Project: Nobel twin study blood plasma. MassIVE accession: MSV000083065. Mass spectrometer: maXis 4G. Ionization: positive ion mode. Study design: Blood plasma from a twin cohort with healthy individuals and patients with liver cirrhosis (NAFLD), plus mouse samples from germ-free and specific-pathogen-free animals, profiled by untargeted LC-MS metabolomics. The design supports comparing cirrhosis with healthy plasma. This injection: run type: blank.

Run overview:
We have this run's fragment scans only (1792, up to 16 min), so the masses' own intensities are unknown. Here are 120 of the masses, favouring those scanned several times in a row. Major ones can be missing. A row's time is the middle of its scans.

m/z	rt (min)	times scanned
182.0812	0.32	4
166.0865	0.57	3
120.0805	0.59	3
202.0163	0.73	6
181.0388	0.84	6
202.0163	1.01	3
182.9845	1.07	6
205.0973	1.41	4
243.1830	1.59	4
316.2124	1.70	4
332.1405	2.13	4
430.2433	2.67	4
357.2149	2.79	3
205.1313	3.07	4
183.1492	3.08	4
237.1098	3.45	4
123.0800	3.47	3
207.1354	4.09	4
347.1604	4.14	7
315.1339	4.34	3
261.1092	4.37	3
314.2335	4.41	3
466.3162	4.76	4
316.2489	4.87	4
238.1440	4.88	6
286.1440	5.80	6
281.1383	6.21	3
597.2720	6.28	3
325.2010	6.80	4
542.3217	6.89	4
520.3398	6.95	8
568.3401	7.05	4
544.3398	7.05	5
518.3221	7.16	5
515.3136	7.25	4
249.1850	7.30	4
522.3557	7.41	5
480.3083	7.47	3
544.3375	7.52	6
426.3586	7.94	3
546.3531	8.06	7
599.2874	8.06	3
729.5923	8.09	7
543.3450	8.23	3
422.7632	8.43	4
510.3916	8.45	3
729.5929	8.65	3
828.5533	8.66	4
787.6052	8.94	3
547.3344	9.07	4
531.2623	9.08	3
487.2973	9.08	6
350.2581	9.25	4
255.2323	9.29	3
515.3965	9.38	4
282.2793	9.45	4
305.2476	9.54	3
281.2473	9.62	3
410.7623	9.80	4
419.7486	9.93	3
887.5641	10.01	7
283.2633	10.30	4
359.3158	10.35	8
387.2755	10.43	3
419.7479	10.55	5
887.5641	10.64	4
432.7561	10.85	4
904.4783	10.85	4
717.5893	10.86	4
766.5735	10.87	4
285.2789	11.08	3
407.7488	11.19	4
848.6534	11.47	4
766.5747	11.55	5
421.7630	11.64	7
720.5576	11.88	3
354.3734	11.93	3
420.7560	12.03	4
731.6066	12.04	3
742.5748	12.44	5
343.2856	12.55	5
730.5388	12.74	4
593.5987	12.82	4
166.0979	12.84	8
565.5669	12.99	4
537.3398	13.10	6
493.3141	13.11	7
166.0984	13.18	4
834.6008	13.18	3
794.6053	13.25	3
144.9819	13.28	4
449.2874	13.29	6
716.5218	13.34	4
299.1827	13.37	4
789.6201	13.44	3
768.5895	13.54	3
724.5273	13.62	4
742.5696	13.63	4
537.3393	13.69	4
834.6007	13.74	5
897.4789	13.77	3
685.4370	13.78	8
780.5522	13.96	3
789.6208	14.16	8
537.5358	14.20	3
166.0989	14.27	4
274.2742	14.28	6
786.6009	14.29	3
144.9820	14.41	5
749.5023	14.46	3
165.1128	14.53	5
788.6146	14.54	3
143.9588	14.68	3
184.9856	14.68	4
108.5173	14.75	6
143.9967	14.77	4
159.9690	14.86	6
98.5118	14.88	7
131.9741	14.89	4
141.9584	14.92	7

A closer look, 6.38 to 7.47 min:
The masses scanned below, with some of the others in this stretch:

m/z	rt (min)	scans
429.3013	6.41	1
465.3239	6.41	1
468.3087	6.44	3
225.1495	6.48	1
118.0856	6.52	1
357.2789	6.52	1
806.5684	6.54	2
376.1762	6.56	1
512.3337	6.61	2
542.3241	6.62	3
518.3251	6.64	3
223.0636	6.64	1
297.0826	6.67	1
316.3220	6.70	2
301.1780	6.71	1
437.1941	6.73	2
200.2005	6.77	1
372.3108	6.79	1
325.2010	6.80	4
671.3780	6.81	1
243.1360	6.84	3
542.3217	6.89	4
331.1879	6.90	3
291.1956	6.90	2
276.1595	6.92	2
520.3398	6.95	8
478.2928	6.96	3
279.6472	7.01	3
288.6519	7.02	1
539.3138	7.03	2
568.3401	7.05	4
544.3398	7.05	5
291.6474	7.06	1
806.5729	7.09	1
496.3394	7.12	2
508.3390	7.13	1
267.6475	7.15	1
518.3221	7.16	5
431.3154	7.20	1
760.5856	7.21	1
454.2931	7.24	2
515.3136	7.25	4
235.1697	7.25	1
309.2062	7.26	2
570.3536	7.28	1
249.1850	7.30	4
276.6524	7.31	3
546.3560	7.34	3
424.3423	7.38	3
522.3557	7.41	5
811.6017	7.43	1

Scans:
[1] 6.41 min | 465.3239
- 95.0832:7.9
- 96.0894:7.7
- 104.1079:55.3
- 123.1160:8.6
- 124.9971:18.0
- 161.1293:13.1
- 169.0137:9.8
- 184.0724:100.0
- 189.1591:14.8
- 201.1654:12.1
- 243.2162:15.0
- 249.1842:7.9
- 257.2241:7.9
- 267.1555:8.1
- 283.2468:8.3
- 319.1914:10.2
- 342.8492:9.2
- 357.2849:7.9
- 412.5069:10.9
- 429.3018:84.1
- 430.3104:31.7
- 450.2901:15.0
Precursor loses 2 H2O to 429.3018. Small ions: 123.1160 C9H15+.

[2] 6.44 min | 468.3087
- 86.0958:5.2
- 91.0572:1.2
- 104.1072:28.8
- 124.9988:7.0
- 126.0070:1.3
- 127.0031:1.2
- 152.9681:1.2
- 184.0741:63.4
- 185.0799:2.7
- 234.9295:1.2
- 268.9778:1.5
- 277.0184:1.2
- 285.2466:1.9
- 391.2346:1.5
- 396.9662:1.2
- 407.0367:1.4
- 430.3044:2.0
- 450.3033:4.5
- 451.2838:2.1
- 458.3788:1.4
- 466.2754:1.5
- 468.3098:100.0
LPC 14:0, C22H46NO7P, [M+H]+; lysophosphatidylcholine by its class-specific fragments.
Peak assignments: m/z 86.0958 C5H12N+; m/z 104.1072 C5H14NO+; m/z 124.9988 C2H6O4P+; m/z 468.3098 C22H47NO7P+ (precursor)

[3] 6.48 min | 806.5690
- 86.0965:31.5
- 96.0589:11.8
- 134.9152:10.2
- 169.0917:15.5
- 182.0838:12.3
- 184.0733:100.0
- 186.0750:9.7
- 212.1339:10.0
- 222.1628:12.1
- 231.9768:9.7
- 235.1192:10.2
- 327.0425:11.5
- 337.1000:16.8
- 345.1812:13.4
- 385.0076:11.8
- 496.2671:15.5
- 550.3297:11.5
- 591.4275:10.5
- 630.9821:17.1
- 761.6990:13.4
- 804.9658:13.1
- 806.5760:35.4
Level 3: PC 38:6 | C46H80NO8P | [M+H]+. Only the total of carbons and double bonds is known.
Peak assignments: m/z 86.0965 C5H12N+; m/z 184.0733 C5H15NO4P+; m/z 235.1192 C13H17NO3+•; m/z 345.1812 C17H30O5P+; m/z 550.3297 C30H49NO6P+; m/z 806.5760 C46H81NO8P+ (precursor)

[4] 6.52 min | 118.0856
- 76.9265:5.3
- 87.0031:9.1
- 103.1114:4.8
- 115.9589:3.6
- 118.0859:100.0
Ion formula probably C5H12NO2+. A better scan would help confirm this.

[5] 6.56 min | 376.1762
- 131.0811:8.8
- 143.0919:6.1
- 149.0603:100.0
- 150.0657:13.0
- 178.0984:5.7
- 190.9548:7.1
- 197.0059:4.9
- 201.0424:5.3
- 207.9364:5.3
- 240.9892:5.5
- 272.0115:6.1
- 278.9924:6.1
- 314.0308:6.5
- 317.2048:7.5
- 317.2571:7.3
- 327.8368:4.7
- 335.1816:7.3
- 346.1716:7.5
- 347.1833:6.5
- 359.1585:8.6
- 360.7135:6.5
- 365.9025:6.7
Ion formula probably C20H26NO6+. A better scan would help confirm this.

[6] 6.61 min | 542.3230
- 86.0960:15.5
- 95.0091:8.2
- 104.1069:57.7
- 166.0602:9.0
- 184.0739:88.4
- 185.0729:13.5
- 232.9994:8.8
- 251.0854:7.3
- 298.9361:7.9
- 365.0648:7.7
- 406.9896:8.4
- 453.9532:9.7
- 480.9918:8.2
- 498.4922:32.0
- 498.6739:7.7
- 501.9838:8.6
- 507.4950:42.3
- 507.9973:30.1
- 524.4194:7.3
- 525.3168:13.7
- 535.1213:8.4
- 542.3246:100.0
lysophosphatidylcholine; LPC 20:5; C28H48NO7P; [M+H]+.
Peak assignments: m/z 86.0960 C5H12N+; m/z 104.1069 C5H14NO+; m/z 232.9994 C11H6O4P+; m/z 251.0854 C20H11+; m/z 542.3246 C28H49NO7P+ (precursor)

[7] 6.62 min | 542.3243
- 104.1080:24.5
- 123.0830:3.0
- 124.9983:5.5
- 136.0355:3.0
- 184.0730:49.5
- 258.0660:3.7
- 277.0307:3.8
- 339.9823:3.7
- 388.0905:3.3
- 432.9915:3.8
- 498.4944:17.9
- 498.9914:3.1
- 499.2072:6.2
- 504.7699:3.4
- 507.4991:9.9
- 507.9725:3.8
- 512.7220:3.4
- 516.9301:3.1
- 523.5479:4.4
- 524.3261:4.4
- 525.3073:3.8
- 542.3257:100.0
LPC 20:5, C28H48NO7P, [M+H]+; lysophosphatidylcholine by its class-specific fragments. The chain is known only by its carbons and double bonds.
Peak assignments: m/z 184.0730 C5H15NO4P+; m/z 542.3257 C28H49NO7P+ (precursor)

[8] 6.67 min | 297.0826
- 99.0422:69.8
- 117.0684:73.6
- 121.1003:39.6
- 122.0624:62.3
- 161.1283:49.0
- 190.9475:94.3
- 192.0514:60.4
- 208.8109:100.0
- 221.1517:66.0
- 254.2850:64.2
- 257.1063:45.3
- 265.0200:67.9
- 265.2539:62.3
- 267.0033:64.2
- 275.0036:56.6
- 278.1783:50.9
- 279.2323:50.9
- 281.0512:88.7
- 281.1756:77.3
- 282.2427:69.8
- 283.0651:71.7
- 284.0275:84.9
Small ions: 161.1283 C7H17N2O2+.

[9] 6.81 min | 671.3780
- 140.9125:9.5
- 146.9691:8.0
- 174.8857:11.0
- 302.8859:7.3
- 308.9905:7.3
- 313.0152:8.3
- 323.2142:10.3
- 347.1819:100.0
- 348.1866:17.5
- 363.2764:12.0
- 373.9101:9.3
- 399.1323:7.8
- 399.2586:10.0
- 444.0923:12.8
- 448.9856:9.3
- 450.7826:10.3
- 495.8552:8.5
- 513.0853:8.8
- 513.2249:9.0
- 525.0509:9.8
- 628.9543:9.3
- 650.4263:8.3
Ion formula probably C36H56NaO10+.
Peak assignments: m/z 313.0152 C10H10NaO10+; m/z 347.1819 C18H28NaO5+; m/z 399.2586 C18H39O9+

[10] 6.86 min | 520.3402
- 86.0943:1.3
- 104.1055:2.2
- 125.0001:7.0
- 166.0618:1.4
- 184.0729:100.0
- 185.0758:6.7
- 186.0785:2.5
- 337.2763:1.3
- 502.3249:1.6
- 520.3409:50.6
Fragments are those of a lysophosphatidylcholine. Mass fits LPC 18:2, C26H50NO7P, as [M+H]+.
Peak assignments: m/z 125.0001 C2H6O4P+; m/z 184.0729 C5H15NO4P+; m/z 520.3409 C26H51NO7P+ (precursor)

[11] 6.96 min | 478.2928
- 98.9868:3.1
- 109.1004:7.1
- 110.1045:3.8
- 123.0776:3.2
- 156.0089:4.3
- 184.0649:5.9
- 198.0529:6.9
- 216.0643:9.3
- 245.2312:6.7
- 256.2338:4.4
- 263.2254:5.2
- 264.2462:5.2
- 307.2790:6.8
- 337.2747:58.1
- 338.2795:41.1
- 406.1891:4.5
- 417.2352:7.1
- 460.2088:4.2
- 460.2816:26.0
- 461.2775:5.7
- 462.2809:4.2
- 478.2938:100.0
Lipid: LPE 18:2 (C23H44NO7P, [M+H]+).
Peak assignments: m/z 109.1004 C8H13+; m/z 198.0529 C5H13NO5P+; m/z 216.0643 C12H10NO3+; m/z 338.2795 C17H41NO3P+ (C6H4O4 lost); m/z 460.2816 C23H43NO6P+ (H2O lost); m/z 478.2938 C23H45NO7P+ (precursor)

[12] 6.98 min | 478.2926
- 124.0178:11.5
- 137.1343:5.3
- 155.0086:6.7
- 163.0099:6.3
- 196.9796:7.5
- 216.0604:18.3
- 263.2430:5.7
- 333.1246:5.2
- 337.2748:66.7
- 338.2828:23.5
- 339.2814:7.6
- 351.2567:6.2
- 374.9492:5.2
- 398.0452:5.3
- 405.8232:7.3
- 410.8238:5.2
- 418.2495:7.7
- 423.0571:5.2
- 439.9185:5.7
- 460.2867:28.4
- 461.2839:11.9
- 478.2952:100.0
[M+H]+ of LPE 18:2, C23H44NO7P (rule-based lipid annotation).

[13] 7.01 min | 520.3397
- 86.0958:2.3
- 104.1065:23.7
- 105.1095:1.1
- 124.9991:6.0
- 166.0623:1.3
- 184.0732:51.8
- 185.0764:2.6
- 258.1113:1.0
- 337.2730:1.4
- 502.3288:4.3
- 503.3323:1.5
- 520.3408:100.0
lysophosphatidylcholine; LPC 18:2; C26H50NO7P; [M+H]+.
Peak assignments: m/z 86.0958 C5H12N+; m/z 104.1065 C5H14NO+; m/z 124.9991 C2H6O4P+; m/z 184.0732 C5H15NO4P+; m/z 502.3288 C26H49NO6P+ (H2O lost); m/z 520.3408 C26H51NO7P+ (precursor)

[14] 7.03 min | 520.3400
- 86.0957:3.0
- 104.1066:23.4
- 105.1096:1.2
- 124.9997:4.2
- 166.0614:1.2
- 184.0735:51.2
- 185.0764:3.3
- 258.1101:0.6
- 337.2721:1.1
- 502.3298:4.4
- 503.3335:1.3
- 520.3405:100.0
Fragments are those of a lysophosphatidylcholine. Mass fits LPC 18:2, C26H50NO7P, as [M+H]+. Double-bond position and branching are not determined.
Peak assignments: m/z 86.0957 C5H12N+; m/z 104.1066 C5H14NO+; m/z 124.9997 C2H6O4P+; m/z 184.0735 C5H15NO4P+; m/z 502.3298 C26H49NO6P+ (H2O lost); m/z 520.3405 C26H51NO7P+ (precursor)

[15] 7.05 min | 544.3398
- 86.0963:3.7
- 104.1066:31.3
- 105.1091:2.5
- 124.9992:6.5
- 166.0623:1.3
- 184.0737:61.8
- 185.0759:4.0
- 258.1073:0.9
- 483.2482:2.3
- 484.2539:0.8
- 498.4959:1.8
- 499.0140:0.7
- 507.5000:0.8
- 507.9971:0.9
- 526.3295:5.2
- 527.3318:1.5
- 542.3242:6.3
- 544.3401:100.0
Level 3: LPC 20:4 | C28H50NO7P | [M+H]+.
Peak assignments: m/z 86.0963 C5H12N+; m/z 104.1066 C5H14NO+; m/z 124.9992 C2H6O4P+; m/z 184.0737 C5H15NO4P+; m/z 526.3295 C28H49NO6P+ (H2O lost); m/z 544.3401 C28H51NO7P+ (precursor)

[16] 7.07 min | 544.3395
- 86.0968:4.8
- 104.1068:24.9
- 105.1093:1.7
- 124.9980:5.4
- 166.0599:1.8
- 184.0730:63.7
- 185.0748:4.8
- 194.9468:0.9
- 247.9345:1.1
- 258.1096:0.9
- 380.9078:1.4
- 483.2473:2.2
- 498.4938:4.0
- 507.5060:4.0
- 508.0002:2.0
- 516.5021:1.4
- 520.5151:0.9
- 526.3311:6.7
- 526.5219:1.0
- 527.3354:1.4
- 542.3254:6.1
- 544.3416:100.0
Level 3: LPC 20:4 | C28H50NO7P | [M+H]+.
Peak assignments: m/z 86.0968 C5H12N+; m/z 104.1068 C5H14NO+; m/z 184.0730 C5H15NO4P+; m/z 544.3416 C28H51NO7P+ (precursor)

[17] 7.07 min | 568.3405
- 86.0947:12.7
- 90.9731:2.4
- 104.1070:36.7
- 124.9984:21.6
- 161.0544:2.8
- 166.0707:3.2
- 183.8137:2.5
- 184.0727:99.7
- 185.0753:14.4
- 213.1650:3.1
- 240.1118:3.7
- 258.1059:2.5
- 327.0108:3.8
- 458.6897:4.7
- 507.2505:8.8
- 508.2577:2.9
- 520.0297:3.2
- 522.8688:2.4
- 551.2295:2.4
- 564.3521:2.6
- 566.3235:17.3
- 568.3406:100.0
LPC 22:6, C30H50NO7P, [M+H]+; lysophosphatidylcholine by its class-specific fragments.
Peak assignments: m/z 104.1070 C5H14NO+; m/z 184.0727 C5H15NO4P+; m/z 568.3406 C30H51NO7P+ (precursor)

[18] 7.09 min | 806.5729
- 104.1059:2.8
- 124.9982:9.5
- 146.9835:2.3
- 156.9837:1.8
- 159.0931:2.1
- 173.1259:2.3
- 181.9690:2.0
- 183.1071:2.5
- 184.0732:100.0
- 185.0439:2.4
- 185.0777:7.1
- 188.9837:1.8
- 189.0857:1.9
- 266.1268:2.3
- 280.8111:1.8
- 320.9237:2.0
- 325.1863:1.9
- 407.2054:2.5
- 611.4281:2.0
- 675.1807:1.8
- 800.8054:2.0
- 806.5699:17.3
Ion C46H81NO8P+, likely [M+H]+ of C46H80NO8P; structure open. Class: Glycerophospholipids.
Peak assignments: m/z 184.0732 C5H15NO4P+; m/z 806.5699 C46H81NO8P+ (precursor)

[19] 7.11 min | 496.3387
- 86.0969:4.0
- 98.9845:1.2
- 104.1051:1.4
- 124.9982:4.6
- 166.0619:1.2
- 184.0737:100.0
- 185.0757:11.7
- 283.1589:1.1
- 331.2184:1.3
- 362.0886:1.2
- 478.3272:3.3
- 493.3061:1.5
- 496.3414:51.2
C24H50NO7P, seen as [M+H]+: LPC 16:0. The spectrum gives chain length, not branching or attachment site. Belongs to lysophosphatidylcholine.
Peak assignments: m/z 184.0737 C5H15NO4P+; m/z 478.3272 C24H49NO6P+ (H2O lost); m/z 496.3414 C24H51NO7P+ (precursor)

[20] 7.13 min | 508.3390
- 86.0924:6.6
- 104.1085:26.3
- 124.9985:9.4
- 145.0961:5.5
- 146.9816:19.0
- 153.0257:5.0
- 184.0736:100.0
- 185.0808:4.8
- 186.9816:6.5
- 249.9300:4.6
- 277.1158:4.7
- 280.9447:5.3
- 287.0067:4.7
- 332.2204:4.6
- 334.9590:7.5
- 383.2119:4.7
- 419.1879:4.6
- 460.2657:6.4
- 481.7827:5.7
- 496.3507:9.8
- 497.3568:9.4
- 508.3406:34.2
Likely the lipid LPC 17:1 (C25H50NO7P, [M+H]+).
Peak assignments: m/z 124.9985 C2H6O4P+; m/z 184.0736 C5H15NO4P+; m/z 185.0808 C9H13O4+; m/z 508.3406 C25H51NO7P+ (precursor)

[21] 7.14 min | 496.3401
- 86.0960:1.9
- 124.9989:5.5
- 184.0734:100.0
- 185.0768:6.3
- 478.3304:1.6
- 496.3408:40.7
Ion formula C24H51NO7P+; adduct and structure open. Class: Glycerophospholipids.
Peak assignments: m/z 124.9989 C2H6O4P+; m/z 184.0734 C5H15NO4P+; m/z 496.3408 C24H51NO7P+ (precursor)

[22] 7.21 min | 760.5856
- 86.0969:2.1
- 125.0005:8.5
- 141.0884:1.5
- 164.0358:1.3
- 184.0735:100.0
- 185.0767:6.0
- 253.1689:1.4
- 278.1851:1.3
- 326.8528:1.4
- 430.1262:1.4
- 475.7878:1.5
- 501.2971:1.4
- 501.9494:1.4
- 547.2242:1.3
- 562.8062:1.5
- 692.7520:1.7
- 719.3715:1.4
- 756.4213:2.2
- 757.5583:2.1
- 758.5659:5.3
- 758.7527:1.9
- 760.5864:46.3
Lipid: PC 34:1 (C42H82NO8P, [M+H]+). Sum composition; the individual chains are not resolved.
Peak assignments: m/z 184.0735 C5H15NO4P+; m/z 760.5864 C42H83NO8P+ (precursor)

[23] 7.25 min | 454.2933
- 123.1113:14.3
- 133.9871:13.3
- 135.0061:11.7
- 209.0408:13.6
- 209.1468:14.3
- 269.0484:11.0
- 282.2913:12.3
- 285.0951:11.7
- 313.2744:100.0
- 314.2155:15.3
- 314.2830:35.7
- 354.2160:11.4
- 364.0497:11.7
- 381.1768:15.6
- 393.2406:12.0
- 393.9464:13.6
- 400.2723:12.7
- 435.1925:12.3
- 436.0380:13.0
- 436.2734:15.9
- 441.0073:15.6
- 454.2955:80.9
[M+H]+ of LPE 16:0, C21H44NO7P (rule-based lipid annotation).
Peak assignments: m/z 393.2406 C19H38O6P+ (C2H7NO lost); m/z 454.2955 C21H45NO7P+ (precursor)

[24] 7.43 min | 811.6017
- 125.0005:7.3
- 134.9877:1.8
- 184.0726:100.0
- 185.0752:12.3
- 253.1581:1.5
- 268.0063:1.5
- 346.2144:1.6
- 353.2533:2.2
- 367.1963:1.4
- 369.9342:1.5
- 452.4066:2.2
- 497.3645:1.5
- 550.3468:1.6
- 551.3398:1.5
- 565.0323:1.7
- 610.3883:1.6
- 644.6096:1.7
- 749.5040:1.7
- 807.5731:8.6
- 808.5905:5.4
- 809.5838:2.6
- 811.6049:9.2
Likely the lipid PC 38:4 (C46H84NO8P, [M+H]+). The selected precursor is its M+1 isotope peak.

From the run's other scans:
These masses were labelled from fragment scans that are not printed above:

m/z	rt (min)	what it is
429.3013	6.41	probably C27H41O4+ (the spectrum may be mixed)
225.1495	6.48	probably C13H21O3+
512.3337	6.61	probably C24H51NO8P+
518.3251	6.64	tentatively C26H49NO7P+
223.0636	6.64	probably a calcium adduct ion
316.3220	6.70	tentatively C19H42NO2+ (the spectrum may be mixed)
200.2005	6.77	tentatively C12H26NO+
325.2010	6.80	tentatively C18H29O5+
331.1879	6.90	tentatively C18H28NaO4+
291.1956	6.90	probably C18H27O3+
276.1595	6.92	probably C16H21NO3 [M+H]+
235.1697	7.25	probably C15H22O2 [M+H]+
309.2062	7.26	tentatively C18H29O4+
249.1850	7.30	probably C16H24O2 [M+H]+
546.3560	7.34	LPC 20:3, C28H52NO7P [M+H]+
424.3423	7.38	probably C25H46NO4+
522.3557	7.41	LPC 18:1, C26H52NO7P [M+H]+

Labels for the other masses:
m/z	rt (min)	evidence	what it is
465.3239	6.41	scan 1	unassigned
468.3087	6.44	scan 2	LPC 14:0, C22H46NO7P [M+H]+
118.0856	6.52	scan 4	tentatively C5H12NO2+
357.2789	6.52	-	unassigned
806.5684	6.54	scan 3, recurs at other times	PC 38:6, C46H80NO8P [M+H]+ (perhaps background, or a peak's tail)
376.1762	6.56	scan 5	tentatively C20H26NO6+
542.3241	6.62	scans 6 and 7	LPC 20:5, C28H48NO7P [M+H]+
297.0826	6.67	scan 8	unassigned
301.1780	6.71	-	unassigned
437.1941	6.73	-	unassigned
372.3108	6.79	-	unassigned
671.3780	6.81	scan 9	tentatively C36H56NaO10+
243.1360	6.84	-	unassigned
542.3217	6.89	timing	probably [M+Na]+ of the molecule that gives 520.3398 (LPC 18:2)
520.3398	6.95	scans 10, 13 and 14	LPC 18:2, C26H50NO7P [M+H]+
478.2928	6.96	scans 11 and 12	LPE 18:2, C23H44NO7P [M+H]+
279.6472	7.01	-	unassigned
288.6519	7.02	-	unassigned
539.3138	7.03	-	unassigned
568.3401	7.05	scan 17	LPC 22:6, C30H50NO7P [M+H]+
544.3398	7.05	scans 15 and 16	LPC 20:4, C28H50NO7P [M+H]+
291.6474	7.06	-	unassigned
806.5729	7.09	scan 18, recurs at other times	probably C46H80NO8P [M+H]+ (perhaps background, or a peak's tail)
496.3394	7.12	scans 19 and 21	putatively LPC 16:0, C24H50NO7P [M+H]+
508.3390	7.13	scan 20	likely LPC 17:1, C25H50NO7P [M+H]+
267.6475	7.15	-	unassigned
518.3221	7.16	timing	probably [M+Na]+ of the molecule that gives 496.3394 (putatively LPC 16:0)
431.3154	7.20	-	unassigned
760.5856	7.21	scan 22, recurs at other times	PC 34:1, C42H82NO8P [M+H]+ (perhaps background, or a peak's tail)
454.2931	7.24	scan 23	LPE 16:0, C21H44NO7P [M+H]+
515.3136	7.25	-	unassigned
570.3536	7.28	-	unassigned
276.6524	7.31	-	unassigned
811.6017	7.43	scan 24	perhaps an isotope peak of C46H85NO8P+

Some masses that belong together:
- At 6.95 min, 2 masses probably come from one molecule, LPC 18:2 (C26H50NO7P): 520.3398 [M+H]+ and 542.3217 [M+Na]+.
- At 7.12 min, 2 masses probably come from one molecule, putatively LPC 16:0 (C24H50NO7P): 496.3394 [M+H]+ and 518.3221 [M+Na]+.